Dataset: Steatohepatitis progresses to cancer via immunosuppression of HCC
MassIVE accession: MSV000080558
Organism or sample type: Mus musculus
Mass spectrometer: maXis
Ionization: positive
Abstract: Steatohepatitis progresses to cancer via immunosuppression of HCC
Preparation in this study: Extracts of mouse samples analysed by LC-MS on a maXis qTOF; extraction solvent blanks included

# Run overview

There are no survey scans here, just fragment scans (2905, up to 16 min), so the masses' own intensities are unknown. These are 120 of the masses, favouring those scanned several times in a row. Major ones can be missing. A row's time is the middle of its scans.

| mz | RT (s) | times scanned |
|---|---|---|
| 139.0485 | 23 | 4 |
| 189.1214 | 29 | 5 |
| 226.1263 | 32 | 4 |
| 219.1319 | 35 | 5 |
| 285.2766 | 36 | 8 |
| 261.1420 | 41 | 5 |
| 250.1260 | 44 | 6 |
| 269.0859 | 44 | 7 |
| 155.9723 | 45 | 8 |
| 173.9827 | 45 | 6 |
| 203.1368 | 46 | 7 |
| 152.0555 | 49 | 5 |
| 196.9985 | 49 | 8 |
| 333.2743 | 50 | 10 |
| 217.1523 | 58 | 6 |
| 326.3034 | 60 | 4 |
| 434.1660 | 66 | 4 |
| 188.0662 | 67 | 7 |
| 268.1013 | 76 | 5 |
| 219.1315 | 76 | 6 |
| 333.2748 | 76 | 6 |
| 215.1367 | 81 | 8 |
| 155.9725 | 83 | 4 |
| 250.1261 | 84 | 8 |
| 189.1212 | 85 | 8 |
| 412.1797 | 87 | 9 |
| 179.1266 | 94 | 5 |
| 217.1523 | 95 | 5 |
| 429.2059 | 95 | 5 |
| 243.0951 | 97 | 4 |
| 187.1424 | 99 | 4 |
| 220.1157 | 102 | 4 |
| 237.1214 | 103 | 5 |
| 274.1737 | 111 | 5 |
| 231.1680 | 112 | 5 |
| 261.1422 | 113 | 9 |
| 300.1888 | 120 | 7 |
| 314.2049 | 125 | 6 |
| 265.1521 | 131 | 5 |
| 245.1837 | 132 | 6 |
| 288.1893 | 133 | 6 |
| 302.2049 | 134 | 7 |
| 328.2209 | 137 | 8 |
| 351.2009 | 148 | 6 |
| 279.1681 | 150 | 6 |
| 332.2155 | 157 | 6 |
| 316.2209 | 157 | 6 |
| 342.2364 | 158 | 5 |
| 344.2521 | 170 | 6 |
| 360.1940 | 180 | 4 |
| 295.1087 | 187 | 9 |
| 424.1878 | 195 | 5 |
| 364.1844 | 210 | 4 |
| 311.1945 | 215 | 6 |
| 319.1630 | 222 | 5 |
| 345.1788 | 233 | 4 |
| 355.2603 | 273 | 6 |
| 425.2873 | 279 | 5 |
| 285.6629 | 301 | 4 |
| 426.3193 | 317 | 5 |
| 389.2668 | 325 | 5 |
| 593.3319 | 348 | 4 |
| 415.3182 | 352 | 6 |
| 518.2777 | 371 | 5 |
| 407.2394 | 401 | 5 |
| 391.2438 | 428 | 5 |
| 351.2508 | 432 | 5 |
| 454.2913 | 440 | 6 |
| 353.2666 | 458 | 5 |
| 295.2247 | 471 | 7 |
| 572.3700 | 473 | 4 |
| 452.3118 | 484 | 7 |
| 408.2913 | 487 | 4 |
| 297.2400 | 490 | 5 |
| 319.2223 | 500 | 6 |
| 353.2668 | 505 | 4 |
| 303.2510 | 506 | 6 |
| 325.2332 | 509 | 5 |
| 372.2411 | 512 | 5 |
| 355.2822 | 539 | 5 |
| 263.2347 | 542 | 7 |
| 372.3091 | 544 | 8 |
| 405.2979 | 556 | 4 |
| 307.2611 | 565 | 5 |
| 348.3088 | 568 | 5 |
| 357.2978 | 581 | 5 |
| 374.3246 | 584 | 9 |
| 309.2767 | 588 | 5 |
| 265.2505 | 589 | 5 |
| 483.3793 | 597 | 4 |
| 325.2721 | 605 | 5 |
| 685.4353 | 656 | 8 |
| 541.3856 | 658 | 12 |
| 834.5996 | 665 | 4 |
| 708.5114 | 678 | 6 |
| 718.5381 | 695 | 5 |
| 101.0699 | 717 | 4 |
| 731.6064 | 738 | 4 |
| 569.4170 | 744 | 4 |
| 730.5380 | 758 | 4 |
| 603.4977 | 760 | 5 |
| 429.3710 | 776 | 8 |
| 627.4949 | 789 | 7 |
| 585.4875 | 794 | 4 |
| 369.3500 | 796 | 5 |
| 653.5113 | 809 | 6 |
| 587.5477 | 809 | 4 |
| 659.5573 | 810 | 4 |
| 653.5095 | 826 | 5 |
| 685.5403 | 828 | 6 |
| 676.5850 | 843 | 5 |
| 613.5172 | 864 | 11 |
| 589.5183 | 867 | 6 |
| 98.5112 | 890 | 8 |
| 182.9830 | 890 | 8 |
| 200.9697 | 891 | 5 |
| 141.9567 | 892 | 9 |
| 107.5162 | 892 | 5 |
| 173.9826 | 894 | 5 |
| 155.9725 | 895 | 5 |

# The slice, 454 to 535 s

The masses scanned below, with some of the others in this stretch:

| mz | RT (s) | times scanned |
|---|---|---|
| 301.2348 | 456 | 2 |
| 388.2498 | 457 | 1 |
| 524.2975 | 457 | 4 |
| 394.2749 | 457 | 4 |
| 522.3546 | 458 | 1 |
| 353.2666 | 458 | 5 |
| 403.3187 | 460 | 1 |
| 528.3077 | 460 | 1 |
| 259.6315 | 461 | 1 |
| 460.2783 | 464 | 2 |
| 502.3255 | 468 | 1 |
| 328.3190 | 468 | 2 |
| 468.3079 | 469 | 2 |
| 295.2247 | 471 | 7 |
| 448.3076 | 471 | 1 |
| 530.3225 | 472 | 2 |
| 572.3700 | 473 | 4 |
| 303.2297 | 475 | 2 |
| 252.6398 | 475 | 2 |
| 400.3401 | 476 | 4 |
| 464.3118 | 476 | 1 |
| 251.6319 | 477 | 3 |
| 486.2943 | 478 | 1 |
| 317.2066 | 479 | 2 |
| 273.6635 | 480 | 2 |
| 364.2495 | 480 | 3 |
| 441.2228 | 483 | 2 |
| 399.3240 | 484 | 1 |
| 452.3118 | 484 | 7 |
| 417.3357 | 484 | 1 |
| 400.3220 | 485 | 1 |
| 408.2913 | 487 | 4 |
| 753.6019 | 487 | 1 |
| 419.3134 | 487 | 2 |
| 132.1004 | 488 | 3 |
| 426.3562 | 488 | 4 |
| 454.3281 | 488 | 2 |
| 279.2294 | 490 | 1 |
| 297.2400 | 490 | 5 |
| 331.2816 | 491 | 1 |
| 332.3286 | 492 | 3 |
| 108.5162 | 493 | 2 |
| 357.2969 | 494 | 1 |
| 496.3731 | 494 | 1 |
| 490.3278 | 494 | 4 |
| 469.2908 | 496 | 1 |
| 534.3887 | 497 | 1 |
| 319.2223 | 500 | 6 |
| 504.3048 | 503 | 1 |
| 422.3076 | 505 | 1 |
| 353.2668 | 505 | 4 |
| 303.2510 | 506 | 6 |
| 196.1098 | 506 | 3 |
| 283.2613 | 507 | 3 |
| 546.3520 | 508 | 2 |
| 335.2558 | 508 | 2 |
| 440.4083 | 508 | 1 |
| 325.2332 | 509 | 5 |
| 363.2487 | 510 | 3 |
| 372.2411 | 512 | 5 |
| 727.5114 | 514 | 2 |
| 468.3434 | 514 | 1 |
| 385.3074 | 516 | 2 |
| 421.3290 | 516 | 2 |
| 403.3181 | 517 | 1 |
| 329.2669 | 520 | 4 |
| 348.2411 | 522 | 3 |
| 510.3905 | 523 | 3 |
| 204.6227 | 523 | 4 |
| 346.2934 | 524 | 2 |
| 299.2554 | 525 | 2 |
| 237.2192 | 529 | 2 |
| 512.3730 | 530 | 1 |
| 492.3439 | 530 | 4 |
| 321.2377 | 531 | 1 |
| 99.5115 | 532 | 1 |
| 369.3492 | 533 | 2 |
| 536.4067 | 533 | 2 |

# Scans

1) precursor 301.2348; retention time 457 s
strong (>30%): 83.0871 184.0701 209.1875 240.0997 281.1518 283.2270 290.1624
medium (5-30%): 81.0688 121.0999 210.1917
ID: Not annotated.

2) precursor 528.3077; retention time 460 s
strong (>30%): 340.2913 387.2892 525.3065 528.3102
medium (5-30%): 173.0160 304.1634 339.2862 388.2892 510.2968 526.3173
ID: Formula only (level 4): ion C27H47NO7P+; adduct uncertain.
Assigned peaks: 510.2968 = C27H45NO6P+ | 387.2892 = C25H39O3+ | 339.2862 = C21H39O3+ | 304.1634 = C14H27NO4P+

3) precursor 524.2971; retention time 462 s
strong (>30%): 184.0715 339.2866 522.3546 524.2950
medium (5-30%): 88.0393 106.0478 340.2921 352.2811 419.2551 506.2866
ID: Ion C24H47NO9P+, likely [M+H]+ of C24H46NO9P; structure open. Likely class: Glycerophospholipids.
Assigned peaks: 524.2950 = precursor | 506.2866 = C24H45NO8P+ | 419.2551 = C21H40O6P+ | 352.2811 = C21H38NO3+ | 339.2866 = C21H39O3+ | 184.0715 = C5H15NO4P+ | 106.0478 = C3H8NO3+ | 88.0393 = C3H6NO2+

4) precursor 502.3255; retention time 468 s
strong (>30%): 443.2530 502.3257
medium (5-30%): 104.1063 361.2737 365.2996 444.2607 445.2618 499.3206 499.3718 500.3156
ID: A weak lead: LPC O-16:1, C24H50NO6P, [M+Na]+.
Assigned peaks: 502.3257 = precursor | 445.2618 = C21H43NaO6P+ | 443.2530 = C21H41NaO6P+ | 361.2737 = C23H37O3+ | 104.1063 = C5H14NO+

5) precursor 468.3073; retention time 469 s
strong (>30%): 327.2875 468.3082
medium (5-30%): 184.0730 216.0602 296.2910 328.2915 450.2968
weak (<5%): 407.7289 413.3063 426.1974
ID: Ion formula C22H47NO7P+; adduct and structure open.
Assigned peaks: 468.3082 = precursor | 450.2968 = C22H45NO6P+ | 327.2875 = C20H39O3+ | 296.2910 = C19H38NO+ | 216.0602 = C5H15NO6P+

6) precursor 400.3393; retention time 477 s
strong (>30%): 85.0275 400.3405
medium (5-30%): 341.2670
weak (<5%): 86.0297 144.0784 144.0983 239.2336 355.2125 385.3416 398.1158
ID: Ion formula C23H46NO4+; adduct and structure open.
Assigned peaks: 400.3405 = precursor | 341.2670 = C20H37O4+ | 239.2336 = C16H31O+ | 144.0784 = C10H10N+ | 85.0275 = C4H5O2+

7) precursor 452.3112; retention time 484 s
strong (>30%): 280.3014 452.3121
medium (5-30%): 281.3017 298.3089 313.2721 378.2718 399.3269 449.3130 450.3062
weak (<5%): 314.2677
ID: Tentative composition C22H47NO6P+. A better scan would help confirm this.

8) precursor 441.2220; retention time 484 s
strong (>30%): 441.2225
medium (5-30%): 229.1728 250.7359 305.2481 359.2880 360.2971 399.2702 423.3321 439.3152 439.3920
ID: Tentative composition C24H34NaO6+. A better scan would help confirm this.

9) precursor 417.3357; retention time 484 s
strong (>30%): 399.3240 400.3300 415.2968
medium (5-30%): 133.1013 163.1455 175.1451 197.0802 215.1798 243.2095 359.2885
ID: Ion formula C27H45O3+; adduct and structure open.
Assigned peaks: 399.3240 = C27H43O2+ | 359.2885 = C24H39O2+ | 243.2095 = C18H27+ | 175.1451 = C13H19+ | 163.1455 = C12H19+ | 133.1013 = C10H13+

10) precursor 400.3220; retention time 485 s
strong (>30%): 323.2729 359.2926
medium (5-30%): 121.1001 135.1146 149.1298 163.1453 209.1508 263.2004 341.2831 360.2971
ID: Candidate ion formulas, none certain: C23H46NO2S+ 0.34; C26H42NO2+ 0.28. Low-mass fragments fit 121.1001 C9H13+.

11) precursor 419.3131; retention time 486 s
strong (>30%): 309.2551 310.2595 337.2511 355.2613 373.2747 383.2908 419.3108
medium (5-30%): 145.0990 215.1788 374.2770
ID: Ion C26H43O4+, likely [M+H]+ of C26H42O4; structure open. Likely class: Steroids and steroid derivatives.
Candidates for C26H42O4 [M+H]+, with the chance of each: CCOC(=O)CCC(C)C1CCC2C3CCC4CC(O)CCC4(C)C3CC(=O)C12C (in silico): 0.10 | something else: 0.90
Assigned peaks: 419.3108 = precursor | 383.2908 = C26H39O2+ | 355.2613 = C24H35O2+ | 337.2511 = C24H33O+ | 309.2551 = C23H33+ | 215.1788 = C16H23+ | 145.0990 = C11H13+

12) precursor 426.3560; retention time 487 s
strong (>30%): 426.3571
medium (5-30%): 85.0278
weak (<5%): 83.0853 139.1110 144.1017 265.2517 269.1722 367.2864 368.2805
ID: Ion formula C25H48NO4+; adduct and structure open. Likely class: Fatty Acyls.
Assigned peaks: 426.3571 = precursor | 269.1722 = C15H25O4+ | 265.2517 = C18H33O+ | 144.1017 = C7H14NO2+ | 139.1110 = C9H15O+ | 85.0278 = C4H5O2+ | 83.0853 = C6H11+

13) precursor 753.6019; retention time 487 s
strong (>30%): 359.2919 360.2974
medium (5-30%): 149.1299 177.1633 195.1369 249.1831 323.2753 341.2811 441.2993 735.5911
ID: Ion formula C48H81O6+; adduct and structure open.
Assigned peaks: 735.5911 = C48H79O5+ | 441.2993 = C28H41O4+ | 359.2919 = C24H39O2+ | 341.2811 = C24H37O+ | 249.1831 = C16H25O2+ | 195.1369 = C12H19O2+ | 177.1633 = C13H21+ | 149.1299 = C11H17+

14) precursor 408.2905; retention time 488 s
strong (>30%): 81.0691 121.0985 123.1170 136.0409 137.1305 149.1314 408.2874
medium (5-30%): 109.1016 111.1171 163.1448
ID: Ion C24H42NO2S+, likely [M+H]+ of C24H41NO2S; structure open. Likely class: Prenol lipids.
Candidates for C24H41NO2S [M+H]+, with the chance of each: COC(=O)C(N)CSCC=C(C)CCC=C(C)CCC=C(C)CCC=C(C)C: 0.33 | COC(=O)C(CS)NCC=C(C)CCC=C(C)CCC=C(C)CCC=C(C)C: 0.05 | COC(=O)C(N)CSC(C=C(C)CCC=C(C)C)CC=C(C)CCC=C(C)C: 0.03 | something else: 0.59
Assigned peaks: 408.2874 = precursor | 149.1314 = C11H17+ | 137.1305 = C10H17+ | 136.0409 = C4H10NO2S+ | 123.1170 = C9H15+ | 121.0985 = C9H13+ | 111.1171 = C8H15+ | 109.1016 = C8H13+ | 81.0691 = C6H9+

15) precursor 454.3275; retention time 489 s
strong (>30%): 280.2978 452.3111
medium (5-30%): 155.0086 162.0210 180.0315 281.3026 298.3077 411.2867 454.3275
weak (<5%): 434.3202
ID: Candidate ion formulas, none certain: C22H49NO6P+ 0.31.

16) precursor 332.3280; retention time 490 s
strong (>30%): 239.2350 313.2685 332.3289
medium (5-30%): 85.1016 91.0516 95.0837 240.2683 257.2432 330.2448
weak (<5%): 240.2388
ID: Tentative composition C23H42N+.

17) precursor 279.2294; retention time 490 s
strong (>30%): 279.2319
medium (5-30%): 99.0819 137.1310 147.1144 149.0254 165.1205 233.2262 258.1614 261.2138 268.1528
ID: Ion formula C18H31O2+; adduct and structure open. A better scan would help confirm this.

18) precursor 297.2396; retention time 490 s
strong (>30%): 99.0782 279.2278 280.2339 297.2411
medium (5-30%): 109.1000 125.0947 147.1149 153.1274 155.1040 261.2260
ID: Tentative composition C18H33O3+.

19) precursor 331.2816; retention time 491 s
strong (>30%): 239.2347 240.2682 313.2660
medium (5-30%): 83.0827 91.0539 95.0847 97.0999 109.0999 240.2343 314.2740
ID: Ion C19H39O4+, likely [M+H]+ of C19H38O4; structure open.
Assigned peaks: 239.2347 = C16H31O+ | 109.0999 = C8H13+ | 97.0999 = C7H13+ | 95.0847 = C7H11+ | 91.0539 = C7H7+

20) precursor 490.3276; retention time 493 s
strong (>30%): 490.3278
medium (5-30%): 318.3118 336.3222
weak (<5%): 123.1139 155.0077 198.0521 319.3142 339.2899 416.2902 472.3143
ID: A weak lead: LPE O-20:3, C25H48NO6P, [M+H]+.
Assigned peaks: 490.3278 = precursor | 472.3143 = C25H47NO5P+ | 416.2902 = C22H43NO4P+ | 336.3222 = C22H42NO+ | 318.3118 = C22H40N+ | 155.0077 = C3H8O5P+

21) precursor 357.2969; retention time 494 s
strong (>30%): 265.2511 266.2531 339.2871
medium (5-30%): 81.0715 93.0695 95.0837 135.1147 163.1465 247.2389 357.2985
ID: Ion formula C21H41O4+; adduct and structure open.
Assigned peaks: 357.2985 = precursor | 339.2871 = C21H39O3+ | 265.2511 = C18H33O+ | 247.2389 = C18H31+ | 163.1465 = C12H19+ | 135.1147 = C10H15+ | 95.0837 = C7H11+ | 93.0695 = C7H9+

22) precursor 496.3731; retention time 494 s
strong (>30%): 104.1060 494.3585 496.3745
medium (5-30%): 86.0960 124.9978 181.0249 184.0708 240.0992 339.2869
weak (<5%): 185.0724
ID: Ion formula C25H55NO6P+; adduct and structure open.

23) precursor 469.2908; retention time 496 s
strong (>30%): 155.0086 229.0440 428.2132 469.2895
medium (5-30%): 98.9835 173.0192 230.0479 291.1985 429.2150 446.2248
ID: A weak lead: LPG O-16:1, C22H45O8P, [M+H]+. A better scan would help confirm this.
Assigned peaks: 469.2895 = precursor | 229.0440 = C6H14O7P+ | 173.0192 = C3H10O6P+ | 155.0086 = C3H8O5P+ | 98.9835 = H4O4P+

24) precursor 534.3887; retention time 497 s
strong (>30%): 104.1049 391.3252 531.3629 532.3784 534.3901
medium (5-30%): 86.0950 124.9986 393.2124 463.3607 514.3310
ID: Tentative composition C28H57NO6P+.

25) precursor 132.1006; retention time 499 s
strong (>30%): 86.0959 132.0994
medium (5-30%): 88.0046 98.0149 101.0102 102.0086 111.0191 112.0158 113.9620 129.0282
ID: [M+H]+ of C6H13NO2; a weak lead is Leucine, CC(C)CC(N)C(=O)O or something close to it. A better scan would help confirm this.
Assigned peaks: 132.0994 = precursor | 86.0959 = C5H12N+

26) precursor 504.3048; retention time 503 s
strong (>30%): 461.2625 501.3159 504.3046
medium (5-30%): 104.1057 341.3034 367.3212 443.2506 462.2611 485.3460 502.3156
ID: A weak lead: LPE 18:0, C23H48NO7P, [M+Na]+. A better scan would help confirm this.
Assigned peaks: 504.3046 = precursor | 461.2625 = C21H43NaO7P+ | 443.2506 = C21H41NaO6P+ | 341.3034 = C21H41O3+ | 104.1057 = C5H14NO+

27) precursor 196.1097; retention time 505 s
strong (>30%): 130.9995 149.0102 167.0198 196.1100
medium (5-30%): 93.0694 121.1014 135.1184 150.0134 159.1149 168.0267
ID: Low-mass fragments fit 121.1014 C9H13+, 93.0694 C7H9+.

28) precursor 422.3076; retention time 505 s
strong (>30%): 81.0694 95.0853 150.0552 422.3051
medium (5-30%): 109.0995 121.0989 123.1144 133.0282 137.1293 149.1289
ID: Tentative composition C25H44NO2S+.

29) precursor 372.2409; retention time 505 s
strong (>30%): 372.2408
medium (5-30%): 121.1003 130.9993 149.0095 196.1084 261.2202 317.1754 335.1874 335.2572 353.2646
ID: Low-mass fragments fit 121.1003 C9H13+.

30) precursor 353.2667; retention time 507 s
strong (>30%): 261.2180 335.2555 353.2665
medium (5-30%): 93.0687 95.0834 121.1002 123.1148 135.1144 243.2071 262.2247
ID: Ion formula C21H37O4+; adduct and structure open.
Assigned peaks: 353.2665 = precursor | 335.2555 = C21H35O3+ | 261.2180 = C18H29O+ | 243.2071 = C18H27+ | 135.1144 = C10H15+ | 123.1148 = C9H15+ | 121.1002 = C9H13+ | 95.0834 = C7H11+ | 93.0687 = C7H9+

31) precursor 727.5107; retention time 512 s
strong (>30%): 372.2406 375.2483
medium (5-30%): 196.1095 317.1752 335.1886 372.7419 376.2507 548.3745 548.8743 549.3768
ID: Ion formula C42H72NaO8+; adduct and structure open.

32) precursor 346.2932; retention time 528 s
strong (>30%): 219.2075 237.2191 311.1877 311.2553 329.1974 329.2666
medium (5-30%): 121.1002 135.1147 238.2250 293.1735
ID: Likely the lipid MG 16:1 (C19H36O4, [M+NH4]+).
Assigned peaks: 329.2666 = C19H37O4+ | 311.2553 = C19H35O3+ | 237.2191 = C16H29O+ | 219.2075 = C16H27+ | 135.1147 = C10H15+ | 121.1002 = C9H13+

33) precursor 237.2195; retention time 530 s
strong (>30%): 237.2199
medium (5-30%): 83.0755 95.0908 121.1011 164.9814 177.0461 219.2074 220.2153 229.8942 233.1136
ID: Tentative composition C16H29O+.

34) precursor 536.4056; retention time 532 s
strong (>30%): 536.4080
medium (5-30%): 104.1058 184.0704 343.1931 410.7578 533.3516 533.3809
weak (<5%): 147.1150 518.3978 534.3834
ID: Ion formula C28H59NO6P+; adduct and structure open.

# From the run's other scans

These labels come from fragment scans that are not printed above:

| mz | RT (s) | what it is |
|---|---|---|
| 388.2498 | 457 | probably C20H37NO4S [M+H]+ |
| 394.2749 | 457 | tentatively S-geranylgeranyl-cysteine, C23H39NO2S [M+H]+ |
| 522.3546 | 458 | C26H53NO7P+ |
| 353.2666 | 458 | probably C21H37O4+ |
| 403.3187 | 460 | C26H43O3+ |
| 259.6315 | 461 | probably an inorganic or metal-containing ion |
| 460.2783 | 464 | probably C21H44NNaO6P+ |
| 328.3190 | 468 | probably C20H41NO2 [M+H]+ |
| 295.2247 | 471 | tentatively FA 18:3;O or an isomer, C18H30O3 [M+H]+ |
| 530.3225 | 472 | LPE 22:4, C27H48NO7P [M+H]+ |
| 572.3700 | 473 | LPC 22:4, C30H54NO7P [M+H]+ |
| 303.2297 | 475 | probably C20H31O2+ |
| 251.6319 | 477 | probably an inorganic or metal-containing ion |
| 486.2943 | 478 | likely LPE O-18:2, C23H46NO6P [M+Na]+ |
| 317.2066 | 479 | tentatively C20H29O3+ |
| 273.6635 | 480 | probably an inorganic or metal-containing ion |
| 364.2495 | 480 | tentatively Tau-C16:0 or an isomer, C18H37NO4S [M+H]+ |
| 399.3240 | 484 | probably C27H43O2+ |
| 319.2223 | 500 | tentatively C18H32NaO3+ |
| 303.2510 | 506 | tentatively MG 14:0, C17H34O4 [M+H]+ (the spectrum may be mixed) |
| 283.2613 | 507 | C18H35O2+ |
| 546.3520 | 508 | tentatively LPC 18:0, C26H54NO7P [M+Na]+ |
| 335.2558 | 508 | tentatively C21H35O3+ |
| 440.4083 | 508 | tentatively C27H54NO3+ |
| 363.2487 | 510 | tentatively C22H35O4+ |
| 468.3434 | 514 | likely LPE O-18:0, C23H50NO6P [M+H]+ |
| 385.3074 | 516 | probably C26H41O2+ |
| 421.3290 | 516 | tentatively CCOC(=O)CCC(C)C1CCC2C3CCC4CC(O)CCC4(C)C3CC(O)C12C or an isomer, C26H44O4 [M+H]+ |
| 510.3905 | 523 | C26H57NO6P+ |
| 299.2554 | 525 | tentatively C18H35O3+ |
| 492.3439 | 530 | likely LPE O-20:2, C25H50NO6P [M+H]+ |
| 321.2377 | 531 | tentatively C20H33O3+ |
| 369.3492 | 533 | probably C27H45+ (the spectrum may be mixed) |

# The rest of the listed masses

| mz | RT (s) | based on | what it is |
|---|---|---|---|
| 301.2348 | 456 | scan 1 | unassigned |
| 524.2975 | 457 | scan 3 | probably C24H46NO9P [M+H]+ |
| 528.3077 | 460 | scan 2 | C27H47NO7P+ |
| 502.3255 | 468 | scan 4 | tentatively LPC O-16:1, C24H50NO6P [M+Na]+ |
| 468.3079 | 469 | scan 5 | C22H47NO7P+ |
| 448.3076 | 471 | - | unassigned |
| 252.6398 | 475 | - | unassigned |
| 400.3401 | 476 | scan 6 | C23H46NO4+ |
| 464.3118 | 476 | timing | probably [M+H]+ of the molecule that gives 486.2943 (likely LPE O-18:2) |
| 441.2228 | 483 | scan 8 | tentatively C24H34NaO6+ |
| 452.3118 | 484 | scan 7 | tentatively C22H47NO6P+ |
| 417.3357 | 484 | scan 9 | C27H45O3+ |
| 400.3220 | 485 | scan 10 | unassigned |
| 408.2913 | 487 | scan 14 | probably C24H41NO2S [M+H]+ |
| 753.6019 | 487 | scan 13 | C48H81O6+ |
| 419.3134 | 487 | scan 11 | probably C26H42O4 [M+H]+ |
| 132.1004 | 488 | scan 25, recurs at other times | tentatively Leucine or an isomer, C6H13NO2 [M+H]+ (perhaps background, or a peak's tail) |
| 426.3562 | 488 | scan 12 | C25H48NO4+ |
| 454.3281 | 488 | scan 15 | unassigned |
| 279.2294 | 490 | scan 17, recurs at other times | probably C18H31O2+ (perhaps background, or a peak's tail) |
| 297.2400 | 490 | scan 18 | tentatively C18H33O3+ |
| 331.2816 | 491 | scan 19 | probably C19H38O4 [M+H]+ |
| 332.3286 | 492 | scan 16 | tentatively C23H42N+ |
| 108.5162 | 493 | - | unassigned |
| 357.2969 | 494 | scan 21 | C21H41O4+ |
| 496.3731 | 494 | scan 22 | probably C25H55NO6P+ |
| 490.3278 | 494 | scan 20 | tentatively LPE O-20:3, C25H48NO6P [M+H]+ |
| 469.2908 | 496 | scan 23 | tentatively LPG O-16:1, C22H45O8P [M+H]+ |
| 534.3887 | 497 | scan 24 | tentatively C28H57NO6P+ |
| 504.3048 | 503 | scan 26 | tentatively LPE 18:0, C23H48NO7P [M+Na]+ |
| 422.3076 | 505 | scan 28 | tentatively C25H44NO2S+ |
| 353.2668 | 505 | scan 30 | C21H37O4+ |
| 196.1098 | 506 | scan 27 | unassigned |
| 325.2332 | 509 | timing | probably [M+Na]+ of the molecule that gives 303.2510 (tentatively MG 14:0) |
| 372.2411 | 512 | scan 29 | unassigned |
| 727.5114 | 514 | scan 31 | C42H72NaO8+ |
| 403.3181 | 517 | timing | probably [M+H-H2O]+ of the molecule that gives 421.3290 (C26H44O4) |
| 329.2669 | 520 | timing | probably [M+H]+ of the molecule that gives 346.2934 (likely MG 16:1) |
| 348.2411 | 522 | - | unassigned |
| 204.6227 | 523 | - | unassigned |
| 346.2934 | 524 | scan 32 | likely MG 16:1, C19H36O4 [M+NH4]+ |
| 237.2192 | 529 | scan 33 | tentatively C16H29O+ |
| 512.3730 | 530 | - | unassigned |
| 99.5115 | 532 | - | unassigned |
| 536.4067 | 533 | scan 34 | probably C28H59NO6P+ |

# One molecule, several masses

- At 478 s, 2 masses probably come from one molecule, likely LPE O-18:2 (C23H46NO6P): 486.2943 [M+Na]+ and 464.3118 [M+H]+.
- At 506 s, 2 masses probably come from one molecule, tentatively MG 14:0 (C17H34O4): 303.2510 [M+H]+ and 325.2332 [M+Na]+.
- At 516 s, 2 masses probably come from one molecule, tentatively CCOC(=O)CCC(C)C1CCC2C3CCC4CC(O)CCC4(C)C3CC(O)C12C or an isomer (C26H44O4): 421.3290 [M+H]+ and 403.3181 [M+H-H2O]+.
- At 524 s, 2 masses probably come from one molecule, likely MG 16:1 (C19H36O4): 346.2934 [M+NH4]+ and 329.2669 [M+H]+.